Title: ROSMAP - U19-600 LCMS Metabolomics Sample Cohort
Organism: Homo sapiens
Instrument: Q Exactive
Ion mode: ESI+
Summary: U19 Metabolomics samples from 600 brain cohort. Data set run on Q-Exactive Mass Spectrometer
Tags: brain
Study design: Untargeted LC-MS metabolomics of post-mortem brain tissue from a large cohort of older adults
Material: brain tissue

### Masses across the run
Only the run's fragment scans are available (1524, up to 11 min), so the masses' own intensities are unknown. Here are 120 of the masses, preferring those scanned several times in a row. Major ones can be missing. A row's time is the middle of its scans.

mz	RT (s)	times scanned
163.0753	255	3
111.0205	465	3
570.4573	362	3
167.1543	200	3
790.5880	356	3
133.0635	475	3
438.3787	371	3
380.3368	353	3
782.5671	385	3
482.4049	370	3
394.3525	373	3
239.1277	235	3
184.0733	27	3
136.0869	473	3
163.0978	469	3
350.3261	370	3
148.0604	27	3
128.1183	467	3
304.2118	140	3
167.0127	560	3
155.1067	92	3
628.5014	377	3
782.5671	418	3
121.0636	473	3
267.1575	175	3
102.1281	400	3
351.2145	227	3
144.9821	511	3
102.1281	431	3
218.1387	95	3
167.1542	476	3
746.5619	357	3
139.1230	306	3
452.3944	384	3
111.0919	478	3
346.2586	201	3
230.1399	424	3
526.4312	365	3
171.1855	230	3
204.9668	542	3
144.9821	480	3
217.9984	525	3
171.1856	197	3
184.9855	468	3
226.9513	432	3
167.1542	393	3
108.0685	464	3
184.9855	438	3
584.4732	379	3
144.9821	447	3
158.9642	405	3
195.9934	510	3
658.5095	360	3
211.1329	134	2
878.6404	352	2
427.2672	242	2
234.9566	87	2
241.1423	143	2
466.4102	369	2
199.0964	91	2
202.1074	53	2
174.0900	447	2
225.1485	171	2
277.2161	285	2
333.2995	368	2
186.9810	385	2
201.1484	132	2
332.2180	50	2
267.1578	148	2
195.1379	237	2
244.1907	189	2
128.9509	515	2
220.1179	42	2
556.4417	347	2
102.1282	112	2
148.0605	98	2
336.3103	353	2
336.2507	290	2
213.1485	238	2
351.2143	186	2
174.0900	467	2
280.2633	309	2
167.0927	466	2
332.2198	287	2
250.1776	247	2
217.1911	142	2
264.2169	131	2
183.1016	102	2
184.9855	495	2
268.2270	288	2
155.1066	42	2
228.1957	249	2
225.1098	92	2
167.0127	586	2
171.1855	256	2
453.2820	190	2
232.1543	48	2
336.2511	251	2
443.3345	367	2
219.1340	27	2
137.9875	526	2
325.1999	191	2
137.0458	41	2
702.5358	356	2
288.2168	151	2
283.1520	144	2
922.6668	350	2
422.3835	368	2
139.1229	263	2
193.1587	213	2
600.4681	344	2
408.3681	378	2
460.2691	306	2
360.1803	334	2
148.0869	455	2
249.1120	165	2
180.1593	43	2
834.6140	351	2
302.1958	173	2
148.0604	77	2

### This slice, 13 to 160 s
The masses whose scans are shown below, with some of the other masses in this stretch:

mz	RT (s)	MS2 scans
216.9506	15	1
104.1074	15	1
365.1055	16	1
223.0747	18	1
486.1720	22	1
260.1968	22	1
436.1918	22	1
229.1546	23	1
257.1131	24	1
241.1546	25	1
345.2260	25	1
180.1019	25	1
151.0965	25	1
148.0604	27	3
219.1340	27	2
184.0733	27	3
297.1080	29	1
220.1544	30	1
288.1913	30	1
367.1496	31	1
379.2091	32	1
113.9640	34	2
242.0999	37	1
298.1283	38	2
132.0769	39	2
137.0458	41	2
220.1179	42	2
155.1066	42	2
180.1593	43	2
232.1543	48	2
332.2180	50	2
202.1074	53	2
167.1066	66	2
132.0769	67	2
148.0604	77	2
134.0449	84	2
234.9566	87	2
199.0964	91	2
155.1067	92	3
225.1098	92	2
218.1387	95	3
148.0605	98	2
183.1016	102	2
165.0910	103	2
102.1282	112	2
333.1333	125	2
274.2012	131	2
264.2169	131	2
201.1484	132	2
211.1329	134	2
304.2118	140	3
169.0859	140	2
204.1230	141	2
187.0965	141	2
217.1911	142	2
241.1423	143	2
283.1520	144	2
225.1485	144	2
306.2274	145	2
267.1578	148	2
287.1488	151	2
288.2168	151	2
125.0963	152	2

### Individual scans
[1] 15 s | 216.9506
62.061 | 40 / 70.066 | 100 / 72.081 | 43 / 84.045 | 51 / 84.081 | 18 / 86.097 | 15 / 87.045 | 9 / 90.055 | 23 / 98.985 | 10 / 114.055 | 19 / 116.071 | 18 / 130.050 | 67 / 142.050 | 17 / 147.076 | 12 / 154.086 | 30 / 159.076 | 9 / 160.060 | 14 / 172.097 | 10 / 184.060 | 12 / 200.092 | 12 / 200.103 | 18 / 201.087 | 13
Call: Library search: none. No formula scored well.

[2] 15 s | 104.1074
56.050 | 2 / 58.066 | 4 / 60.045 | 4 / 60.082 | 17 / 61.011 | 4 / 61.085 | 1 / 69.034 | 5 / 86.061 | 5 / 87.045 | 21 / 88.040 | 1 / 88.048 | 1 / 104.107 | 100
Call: Ion formula C5H14NO+; adduct and structure open.

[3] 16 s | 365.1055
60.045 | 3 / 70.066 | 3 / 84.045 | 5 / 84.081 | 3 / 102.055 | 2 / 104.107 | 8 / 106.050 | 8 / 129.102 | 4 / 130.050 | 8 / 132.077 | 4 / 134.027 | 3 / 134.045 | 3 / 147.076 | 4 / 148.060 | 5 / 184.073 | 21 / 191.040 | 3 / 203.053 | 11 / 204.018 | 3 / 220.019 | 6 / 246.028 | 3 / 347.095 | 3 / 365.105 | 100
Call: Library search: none. No formula scored well. Neutral losses: H2O to 347.095, C6H10O5 to 203.053. Small ions: 148.060 C5H10NO4+, 147.076 C5H11N2O3+, 130.050 C5H8NO3+, 129.102 C6H13N2O+, 106.050 C3H8NO3+, 104.107 C5H14NO+, 102.055 C4H8NO2+, 84.081 C5H10N+, 84.045 C4H6NO+.

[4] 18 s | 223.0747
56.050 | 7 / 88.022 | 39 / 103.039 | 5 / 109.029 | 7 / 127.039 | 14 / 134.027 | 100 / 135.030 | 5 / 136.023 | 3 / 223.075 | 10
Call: Likely Cystathionine, NC(CCSCC(N)C(=O)O)C(=O)O (C7H14N2O4S, [M+H]+). (p = 0.83). Likely class: Carboxylic acids and derivatives.
Possible structures for C7H14N2O4S [M+H]+ (probability):
- Cystathionine, NC(CCSCC(N)C(=O)O)C(=O)O, p=83%
- not listed, p=17%
Peak assignments:
- 223.075: C7H15N2O4S+ precursor
- 134.027: C4H8NO2S+ loss of C3H7NO2
- 127.039: C6H7O3+
- 109.029: C6H5O2+
- 103.039: C4H7O3+
- 88.022: C3H6NS+
- 56.050: C3H6N+

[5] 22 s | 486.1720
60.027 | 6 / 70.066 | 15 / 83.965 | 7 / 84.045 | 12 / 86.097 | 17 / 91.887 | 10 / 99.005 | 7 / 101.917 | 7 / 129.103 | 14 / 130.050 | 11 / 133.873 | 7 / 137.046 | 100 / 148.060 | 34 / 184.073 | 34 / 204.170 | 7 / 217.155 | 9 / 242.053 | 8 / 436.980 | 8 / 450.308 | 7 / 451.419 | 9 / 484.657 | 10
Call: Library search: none. No formula scored well. Small ions: 137.046 C5H5N4O+, 130.050 C5H8NO3+, 129.103 C6H13N2O+, 86.097 C5H12N+, 84.045 C4H6NO+.

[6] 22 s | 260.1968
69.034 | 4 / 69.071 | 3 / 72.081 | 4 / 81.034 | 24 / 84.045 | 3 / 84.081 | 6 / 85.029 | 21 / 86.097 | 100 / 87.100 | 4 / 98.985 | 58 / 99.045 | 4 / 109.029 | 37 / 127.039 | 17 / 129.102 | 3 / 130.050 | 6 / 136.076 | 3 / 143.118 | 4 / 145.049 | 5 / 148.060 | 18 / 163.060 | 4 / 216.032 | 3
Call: C12H26N3O3+; most likely C12H25N3O3 as [M+H]+. No structure assigned. (p = 0.81).
Peak assignments:
- 130.050: C5H8NO3+
- 127.039: C6H7O3+
- 109.029: C6H5O2+
- 99.045: C5H7O2+
- 86.097: C5H12N+
- 85.029: C4H5O2+
- 84.081: C5H10N+
- 81.034: C5H5O+
- 69.034: C4H5O+

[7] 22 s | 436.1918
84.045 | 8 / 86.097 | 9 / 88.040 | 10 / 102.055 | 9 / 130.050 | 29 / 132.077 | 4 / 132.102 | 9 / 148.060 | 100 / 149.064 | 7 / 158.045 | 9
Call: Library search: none. No formula scored well. Small ions: 132.102 C6H14NO2+, 130.050 C5H8NO3+, 102.055 C4H8NO2+, 88.040 C3H6NO2+, 86.097 C5H12N+, 84.045 C4H6NO+.

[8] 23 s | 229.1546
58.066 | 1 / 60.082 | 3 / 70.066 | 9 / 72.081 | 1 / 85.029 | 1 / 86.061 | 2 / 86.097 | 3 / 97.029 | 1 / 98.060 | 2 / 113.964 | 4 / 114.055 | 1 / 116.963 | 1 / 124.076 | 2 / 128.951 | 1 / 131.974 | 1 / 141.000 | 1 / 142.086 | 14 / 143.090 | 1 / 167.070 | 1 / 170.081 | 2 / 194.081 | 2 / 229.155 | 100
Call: C11H21N2O3+; most likely C11H20N2O3 as [M+H]+. No structure assigned. (p = 0.73).
Peak assignments:
- 229.155: C11H21N2O3+ precursor
- 170.081: C8H12NO3+ loss of C3H9N
- 142.086: C7H12NO2+ loss of C4H9NO
- 124.076: C7H10NO+
- 114.055: C5H8NO2+
- 98.060: C5H8NO+
- 97.029: C5H5O2+
- 86.097: C5H12N+
- 86.061: C4H8NO+
- 85.029: C4H5O2+
- 72.081: C4H10N+
- 70.066: C4H8N+
- 60.082: C3H10N+
- 58.066: C3H8N+

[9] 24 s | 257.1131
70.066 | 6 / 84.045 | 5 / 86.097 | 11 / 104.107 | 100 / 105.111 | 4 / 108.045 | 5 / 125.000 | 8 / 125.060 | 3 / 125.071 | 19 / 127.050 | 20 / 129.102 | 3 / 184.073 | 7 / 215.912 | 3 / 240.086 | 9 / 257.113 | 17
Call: [M+H]+ of C11H16N2O5; best candidate, uncertain: 1-(beta-Ribofuranosyl)-1,4-dihydronicotinamide, NC(=O)C1=CN(C2OC(CO)C(O)C2O)C=CC1. (p = 0.61).
Possible structures for C11H16N2O5 [M+H]+ (probability):
- 1-(beta-Ribofuranosyl)-1,4-dihydronicotinamide, NC(=O)C1=CN(C2OC(CO)C(O)C2O)C=CC1, p=61%
- not listed, p=39%
Peak assignments:
- 257.113: C11H17N2O5+ precursor
- 240.086: C11H14NO5+ loss of NH3
- 127.050: C5H7N2O2+
- 125.071: C6H9N2O+
- 108.045: C6H6NO+
- 104.107: C5H14NO+
- 86.097: C5H12N+
- 84.045: C4H6NO+
- 70.066: C4H8N+

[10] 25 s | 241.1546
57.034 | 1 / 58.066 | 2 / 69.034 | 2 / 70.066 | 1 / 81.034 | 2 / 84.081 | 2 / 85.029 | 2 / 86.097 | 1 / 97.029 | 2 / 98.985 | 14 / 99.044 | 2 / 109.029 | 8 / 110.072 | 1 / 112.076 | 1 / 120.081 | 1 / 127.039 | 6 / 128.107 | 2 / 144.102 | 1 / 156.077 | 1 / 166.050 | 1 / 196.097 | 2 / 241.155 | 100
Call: Ion formula probably C12H21N2O3+. This scan alone may not settle the call. (p = 0.83).
Peak assignments:
- 241.155: C12H21N2O3+ precursor
- 196.097: C10H14NO3+ loss of C2H7N
- 144.102: C7H14NO2+ loss of C5H7NO
- 128.107: C7H14NO+
- 127.039: C6H7O3+
- 120.081: C8H10N+
- 109.029: C6H5O2+
- 99.044: C5H7O2+
- 97.029: C5H5O2+
- 86.097: C5H12N+
- 85.029: C4H5O2+
- 84.081: C5H10N+
- 81.034: C5H5O+
- 70.066: C4H8N+
- 69.034: C4H5O+
- 58.066: C3H8N+
- 57.034: C3H5O+

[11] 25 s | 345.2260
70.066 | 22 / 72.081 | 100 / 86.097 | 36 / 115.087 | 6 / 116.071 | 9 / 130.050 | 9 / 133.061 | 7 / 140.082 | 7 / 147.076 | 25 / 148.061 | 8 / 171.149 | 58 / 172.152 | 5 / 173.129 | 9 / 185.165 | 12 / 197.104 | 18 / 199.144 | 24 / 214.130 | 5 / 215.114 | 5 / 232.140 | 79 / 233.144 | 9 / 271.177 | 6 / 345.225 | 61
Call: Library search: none. No formula scored well. Small ions: 173.129 C8H17N2O2+, 171.149 C9H19N2O+, 140.082 C6H10N3O+, 130.050 C5H8NO3+, 116.071 C5H10NO2+, 115.087 C5H11N2O+, 86.097 C5H12N+.

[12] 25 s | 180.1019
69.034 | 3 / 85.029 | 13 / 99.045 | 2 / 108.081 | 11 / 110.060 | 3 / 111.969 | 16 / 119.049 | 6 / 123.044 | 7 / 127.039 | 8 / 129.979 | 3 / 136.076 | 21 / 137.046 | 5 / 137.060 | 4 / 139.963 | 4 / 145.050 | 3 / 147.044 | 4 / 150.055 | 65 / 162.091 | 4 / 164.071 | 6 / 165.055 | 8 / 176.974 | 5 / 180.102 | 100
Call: C10H14NO2+; most likely C10H13NO2 as [M+H]+. No structure assigned. (p = 0.77).
Peak assignments:
- 180.102: C10H14NO2+ precursor
- 164.071: C9H10NO2+ loss of CH4
- 162.091: C10H12NO+ loss of H2O
- 150.055: C8H8NO2+ loss of C2H6
- 137.060: C8H9O2+ loss of C2H5N
- 136.076: C8H10NO+ loss of C2H4O
- 123.044: C7H7O2+ loss of C3H7N
- 119.049: C8H7O+ loss of C2H7NO
- 110.060: C6H8NO+ loss of C4H6O
- 108.081: C7H10N+ loss of C3H4O2
- 85.029: C4H5O2+ loss of C6H9N
- 69.034: C4H5O+

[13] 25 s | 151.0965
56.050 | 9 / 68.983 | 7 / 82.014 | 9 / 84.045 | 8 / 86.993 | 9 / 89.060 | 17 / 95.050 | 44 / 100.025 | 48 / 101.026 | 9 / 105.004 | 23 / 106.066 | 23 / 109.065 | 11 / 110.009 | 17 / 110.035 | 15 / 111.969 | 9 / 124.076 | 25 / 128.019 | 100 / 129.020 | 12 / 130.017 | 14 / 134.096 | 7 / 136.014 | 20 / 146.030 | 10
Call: Ion formula C6H15O4+; adduct and structure open. Some main peaks are unassigned, so the spectrum may be mixed.

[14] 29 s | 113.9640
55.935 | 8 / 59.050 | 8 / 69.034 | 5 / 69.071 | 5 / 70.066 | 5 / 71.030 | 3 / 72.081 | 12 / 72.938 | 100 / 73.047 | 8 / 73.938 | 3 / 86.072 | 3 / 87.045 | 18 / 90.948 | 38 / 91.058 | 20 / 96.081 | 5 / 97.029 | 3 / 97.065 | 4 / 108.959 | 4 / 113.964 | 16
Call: Likely iron adduct ion: FeC2H4NO+. (p = 0.97)

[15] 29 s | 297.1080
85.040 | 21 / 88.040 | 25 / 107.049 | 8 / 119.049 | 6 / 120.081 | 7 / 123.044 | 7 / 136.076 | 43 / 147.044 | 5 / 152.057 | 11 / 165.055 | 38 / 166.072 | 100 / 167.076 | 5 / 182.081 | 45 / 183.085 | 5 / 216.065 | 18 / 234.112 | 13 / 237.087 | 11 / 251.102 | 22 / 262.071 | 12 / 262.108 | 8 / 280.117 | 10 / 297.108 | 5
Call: [M+H]+ of C13H16N2O6; a weak lead is Aspartyltyrosine, NC(CC(=O)O)C(=O)NC(Cc1ccc(O)cc1)C(=O)O or something close to it. (p = 0.61). Likely class: Carboxylic acids and derivatives.
Peak assignments:
- 297.108: C13H17N2O6+ precursor
- 262.071: C13H12NO5+ loss of H2O + NH3
- 251.102: C12H15N2O4+ loss of CH2O2
- 237.087: C11H13N2O4+ loss of C2H4O2
- 216.065: C12H10NO3+
- 182.081: C9H12NO3+
- 166.072: C5H12NO5+
- 165.055: C9H9O3+
- 152.057: C4H10NO5+
- 147.044: C9H7O2+
- 136.076: C8H10NO+
- 123.044: C7H7O2+
- 120.081: C8H10N+
- 119.049: C8H7O+
- 107.049: C7H7O+
- 88.040: C3H6NO2+
- 85.040: C3H5N2O+

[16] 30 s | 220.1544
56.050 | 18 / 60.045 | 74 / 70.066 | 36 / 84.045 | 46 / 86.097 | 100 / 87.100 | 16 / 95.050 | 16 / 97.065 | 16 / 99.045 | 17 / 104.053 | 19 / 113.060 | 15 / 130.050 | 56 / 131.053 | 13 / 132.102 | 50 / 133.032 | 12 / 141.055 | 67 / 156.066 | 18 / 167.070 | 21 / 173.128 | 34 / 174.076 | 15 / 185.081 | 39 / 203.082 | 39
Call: Ion formula probably C10H22NO4+. (p = 0.78).
Peak assignments:
- 132.102: C6H14NO2+ loss of C4H8O2
- 113.060: C6H9O2+
- 99.045: C5H7O2+
- 97.065: C6H9O+
- 95.050: C6H7O+
- 86.097: C5H12N+
- 84.045: C4H6NO+
- 70.066: C4H8N+
- 60.045: C2H6NO+
- 56.050: C3H6N+

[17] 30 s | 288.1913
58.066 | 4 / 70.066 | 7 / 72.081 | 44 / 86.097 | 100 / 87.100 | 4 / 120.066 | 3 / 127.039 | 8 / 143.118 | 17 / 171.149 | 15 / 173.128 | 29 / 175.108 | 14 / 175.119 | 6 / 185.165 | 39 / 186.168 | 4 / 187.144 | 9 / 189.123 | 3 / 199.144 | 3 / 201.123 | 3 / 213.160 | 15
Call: [M+H]+ of C13H25N3O4; a weak lead is Ile-Val-Gly, CCC(C)C(N)C(=O)NC(C(=O)NCC(=O)O)C(C)C or something close to it. (p = 0.50). Likely class: Polypeptides.
Possible structures for C13H25N3O4 [M+H]+ (probability):
- Ile-Val-Gly, CCC(C)C(N)C(=O)NC(C(=O)NCC(=O)O)C(C)C, p=43%
- Val-Ile-Gly, CCC(C)C(NC(=O)C(N)C(C)C)C(=O)NCC(=O)O, p=4%
- not listed, p=53%
Peak assignments:
- 213.160: C11H21N2O2+ loss of C2H5NO2
- 187.144: C9H19N2O2+
- 185.165: C10H21N2O+
- 175.108: C7H15N2O3+
- 173.128: C8H17N2O2+
- 171.149: C9H19N2O+
- 143.118: C7H15N2O+
- 127.039: C6H7O3+
- 86.097: C5H12N+
- 72.081: C4H10N+
- 70.066: C4H8N+
- 58.066: C3H8N+

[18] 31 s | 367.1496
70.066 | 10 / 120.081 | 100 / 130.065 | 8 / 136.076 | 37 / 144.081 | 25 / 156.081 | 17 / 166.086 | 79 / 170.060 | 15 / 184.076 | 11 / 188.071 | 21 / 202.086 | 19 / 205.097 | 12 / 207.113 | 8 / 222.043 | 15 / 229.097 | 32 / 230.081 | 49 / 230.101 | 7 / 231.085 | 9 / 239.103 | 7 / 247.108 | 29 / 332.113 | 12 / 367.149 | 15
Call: C17H23N2O7+; most likely C17H22N2O7 as [M+H]+. No structure assigned. (p = 0.78).
Possible structures for C17H22N2O7 [M+H]+ (probability):
- Tryptophan 2-C-mannoside, NC(Cc1c(C2OC(CO)C(O)C(O)C2O)[nH]c2ccccc12)C(=O)O, p=28%
- 1-beta-D-Glucopyranosyl-L-tryptophan, NC(Cc1cn(C2OC(CO)C(O)C(O)C2O)c2ccccc12)C(=O)O, p=7%
- not listed, p=65%
Peak assignments:
- 367.149: C17H23N2O7+ precursor
- 332.113: C17H18NO6+ loss of H2O + NH3
- 247.108: C13H15N2O3+
- 239.103: C11H15N2O4+
- 230.081: C13H12NO3+
- 229.097: C13H13N2O2+
- 207.113: C11H15N2O2+
- 205.097: C11H13N2O2+
- 202.086: C12H12NO2+
- 188.071: C11H10NO2+
- 184.076: C12H10NO+
- 170.060: C11H8NO+
- 166.086: C9H12NO2+
- 156.081: C11H10N+
- 144.081: C10H10N+
- 136.076: C8H10NO+
- 130.065: C9H8N+
- 120.081: C8H10N+
- 70.066: C4H8N+

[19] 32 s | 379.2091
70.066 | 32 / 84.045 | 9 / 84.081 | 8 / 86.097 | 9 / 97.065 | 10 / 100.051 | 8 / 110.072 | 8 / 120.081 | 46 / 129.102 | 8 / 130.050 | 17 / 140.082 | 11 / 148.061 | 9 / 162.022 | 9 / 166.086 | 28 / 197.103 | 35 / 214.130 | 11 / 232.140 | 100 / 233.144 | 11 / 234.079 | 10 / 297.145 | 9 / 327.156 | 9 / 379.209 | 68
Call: [M+H]+ of C17H26N6O4; probably Gly-Arg-Phe, NCC(=O)NC(CCCN=C(N)N)C(=O)NC(Cc1ccccc1)C(=O)O or a near isomer. (p = 0.72). Likely class: Polypeptides.
Peak assignments:
- 379.209: C17H27N6O4+ precursor
- 234.079: C15H10N2O+•
- 232.140: C8H18N5O3+
- 214.130: C8H16N5O2+
- 197.103: C8H13N4O2+
- 166.086: C9H12NO2+
- 148.061: C5H10NO4+
- 140.082: C6H10N3O+
- 130.050: C5H8NO3+
- 129.102: C6H13N2O+
- 120.081: C8H10N+
- 110.072: C5H8N3+
- 100.051: C3H6N3O+
- 97.065: C6H9O+
- 86.097: C5H12N+
- 84.081: C5H10N+
- 84.045: C4H6NO+
- 70.066: C4H8N+

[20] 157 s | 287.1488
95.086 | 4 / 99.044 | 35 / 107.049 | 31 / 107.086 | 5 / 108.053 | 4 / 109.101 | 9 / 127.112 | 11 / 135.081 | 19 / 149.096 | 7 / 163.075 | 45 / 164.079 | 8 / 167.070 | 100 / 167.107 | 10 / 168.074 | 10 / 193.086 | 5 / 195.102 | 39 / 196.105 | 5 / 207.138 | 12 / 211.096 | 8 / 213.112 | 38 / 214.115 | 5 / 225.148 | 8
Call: C14H23O6+; most likely C14H22O6 as [M+H]+. No structure assigned. (p = 0.85).
Possible structures for C14H22O6 [M+H]+ (probability):
- COc1cc(CCCO)cc(OC)c1OC(CO)CO, p=14%
- not listed, p=86%
Peak assignments:
- 225.148: C13H21O3+ loss of CH2O3
- 213.112: C11H17O4+ loss of C3H6O2
- 211.096: C11H15O4+ loss of C3H8O2
- 207.138: C13H19O2+ loss of CH4O4
- 195.102: C11H15O3+ loss of C3H8O3
- 193.086: C11H13O3+
- 167.107: C10H15O2+
- 167.070: C9H11O3+
- 149.096: C10H13O+
- 135.081: C9H11O+
- 127.112: C8H15O+
- 109.101: C8H13+
- 107.086: C8H11+
- 107.049: C7H7O+
- 99.044: C5H7O2+

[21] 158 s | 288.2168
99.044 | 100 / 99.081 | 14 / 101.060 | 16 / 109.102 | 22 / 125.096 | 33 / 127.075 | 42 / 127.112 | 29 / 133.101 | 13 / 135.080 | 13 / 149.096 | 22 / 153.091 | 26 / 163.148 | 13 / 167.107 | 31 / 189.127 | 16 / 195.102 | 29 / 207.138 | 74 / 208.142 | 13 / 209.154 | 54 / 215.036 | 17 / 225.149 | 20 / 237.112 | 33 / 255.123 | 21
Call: C15H30NO4+; most likely C15H26O4 as [M+NH4]+. No structure assigned. (p = 0.80).
Peak assignments:
- 225.149: C13H21O3+
- 209.154: C13H21O2+
- 207.138: C13H19O2+
- 189.127: C13H17O+
- 163.148: C12H19+
- 153.091: C9H13O2+
- 149.096: C10H13O+
- 135.080: C9H11O+
- 133.101: C10H13+
- 127.112: C8H15O+
- 127.075: C7H11O2+
- 125.096: C8H13O+
- 109.102: C8H13+
- 101.060: C5H9O2+
- 99.081: C6H11O+
- 99.044: C5H7O2+

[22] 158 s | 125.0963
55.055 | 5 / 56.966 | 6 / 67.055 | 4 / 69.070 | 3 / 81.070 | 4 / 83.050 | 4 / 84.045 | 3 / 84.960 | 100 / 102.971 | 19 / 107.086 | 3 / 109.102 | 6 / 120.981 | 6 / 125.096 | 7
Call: Ion formula probably C8H13O+. Possibly formed in the source. Some main peaks are unassigned, so the spectrum may be mixed.

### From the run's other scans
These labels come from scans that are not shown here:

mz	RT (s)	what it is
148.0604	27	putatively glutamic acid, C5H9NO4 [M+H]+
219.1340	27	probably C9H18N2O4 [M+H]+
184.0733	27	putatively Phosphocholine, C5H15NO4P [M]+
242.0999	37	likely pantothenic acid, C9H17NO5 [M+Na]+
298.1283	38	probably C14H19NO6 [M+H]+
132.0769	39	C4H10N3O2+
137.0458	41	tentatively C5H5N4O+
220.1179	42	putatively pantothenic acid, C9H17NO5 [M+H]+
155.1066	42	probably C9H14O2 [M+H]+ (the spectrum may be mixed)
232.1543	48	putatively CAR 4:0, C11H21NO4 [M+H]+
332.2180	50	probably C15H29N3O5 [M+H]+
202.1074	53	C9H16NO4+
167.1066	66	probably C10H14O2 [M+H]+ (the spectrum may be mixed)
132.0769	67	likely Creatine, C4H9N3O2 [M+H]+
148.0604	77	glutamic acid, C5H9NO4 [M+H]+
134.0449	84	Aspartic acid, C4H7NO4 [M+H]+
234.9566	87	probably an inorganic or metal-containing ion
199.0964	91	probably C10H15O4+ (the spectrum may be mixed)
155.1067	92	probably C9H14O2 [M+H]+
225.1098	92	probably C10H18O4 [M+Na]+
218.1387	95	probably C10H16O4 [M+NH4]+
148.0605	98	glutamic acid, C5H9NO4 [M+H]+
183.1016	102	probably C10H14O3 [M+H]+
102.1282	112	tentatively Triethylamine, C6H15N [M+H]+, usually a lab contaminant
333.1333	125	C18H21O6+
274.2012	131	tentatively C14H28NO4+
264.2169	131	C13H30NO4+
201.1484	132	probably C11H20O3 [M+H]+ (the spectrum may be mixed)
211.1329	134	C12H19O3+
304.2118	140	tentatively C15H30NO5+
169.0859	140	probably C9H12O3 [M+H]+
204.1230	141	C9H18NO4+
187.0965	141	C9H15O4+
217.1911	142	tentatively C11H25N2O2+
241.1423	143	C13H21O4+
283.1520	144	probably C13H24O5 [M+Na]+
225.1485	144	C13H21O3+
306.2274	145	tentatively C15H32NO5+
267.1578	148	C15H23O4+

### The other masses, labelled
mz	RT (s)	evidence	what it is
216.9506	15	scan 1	no label
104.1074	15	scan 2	probably C5H14NO+
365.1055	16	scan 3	no label
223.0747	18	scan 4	likely Cystathionine, C7H14N2O4S [M+H]+
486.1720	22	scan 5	no label
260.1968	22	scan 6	probably C12H25N3O3 [M+H]+
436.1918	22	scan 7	no label
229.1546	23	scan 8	probably C11H20N2O3 [M+H]+
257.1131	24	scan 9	tentatively 1-(beta-Ribofuranosyl)-1,4-dihydronicotinamide, C11H16N2O5 [M+H]+
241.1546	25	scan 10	tentatively C12H21N2O3+
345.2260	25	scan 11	no label
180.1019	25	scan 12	probably C10H13NO2 [M+H]+
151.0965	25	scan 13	probably C6H15O4+ (the spectrum may be mixed)
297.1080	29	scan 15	tentatively Aspartyltyrosine or an isomer, C13H16N2O6 [M+H]+
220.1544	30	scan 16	tentatively C10H22NO4+
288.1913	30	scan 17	tentatively Ile-Val-Gly or an isomer, C13H25N3O4 [M+H]+
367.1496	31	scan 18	probably C17H22N2O7 [M+H]+
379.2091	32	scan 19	likely Gly-Arg-Phe or an isomer, C17H26N6O4 [M+H]+
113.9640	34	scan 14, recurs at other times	probably an iron adduct ion (perhaps background, or a peak's tail)
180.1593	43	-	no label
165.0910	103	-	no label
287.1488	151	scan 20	probably C14H22O6 [M+H]+
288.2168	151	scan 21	probably C15H26O4 [M+NH4]+
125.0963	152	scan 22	tentatively C8H13O+ (the spectrum may be mixed)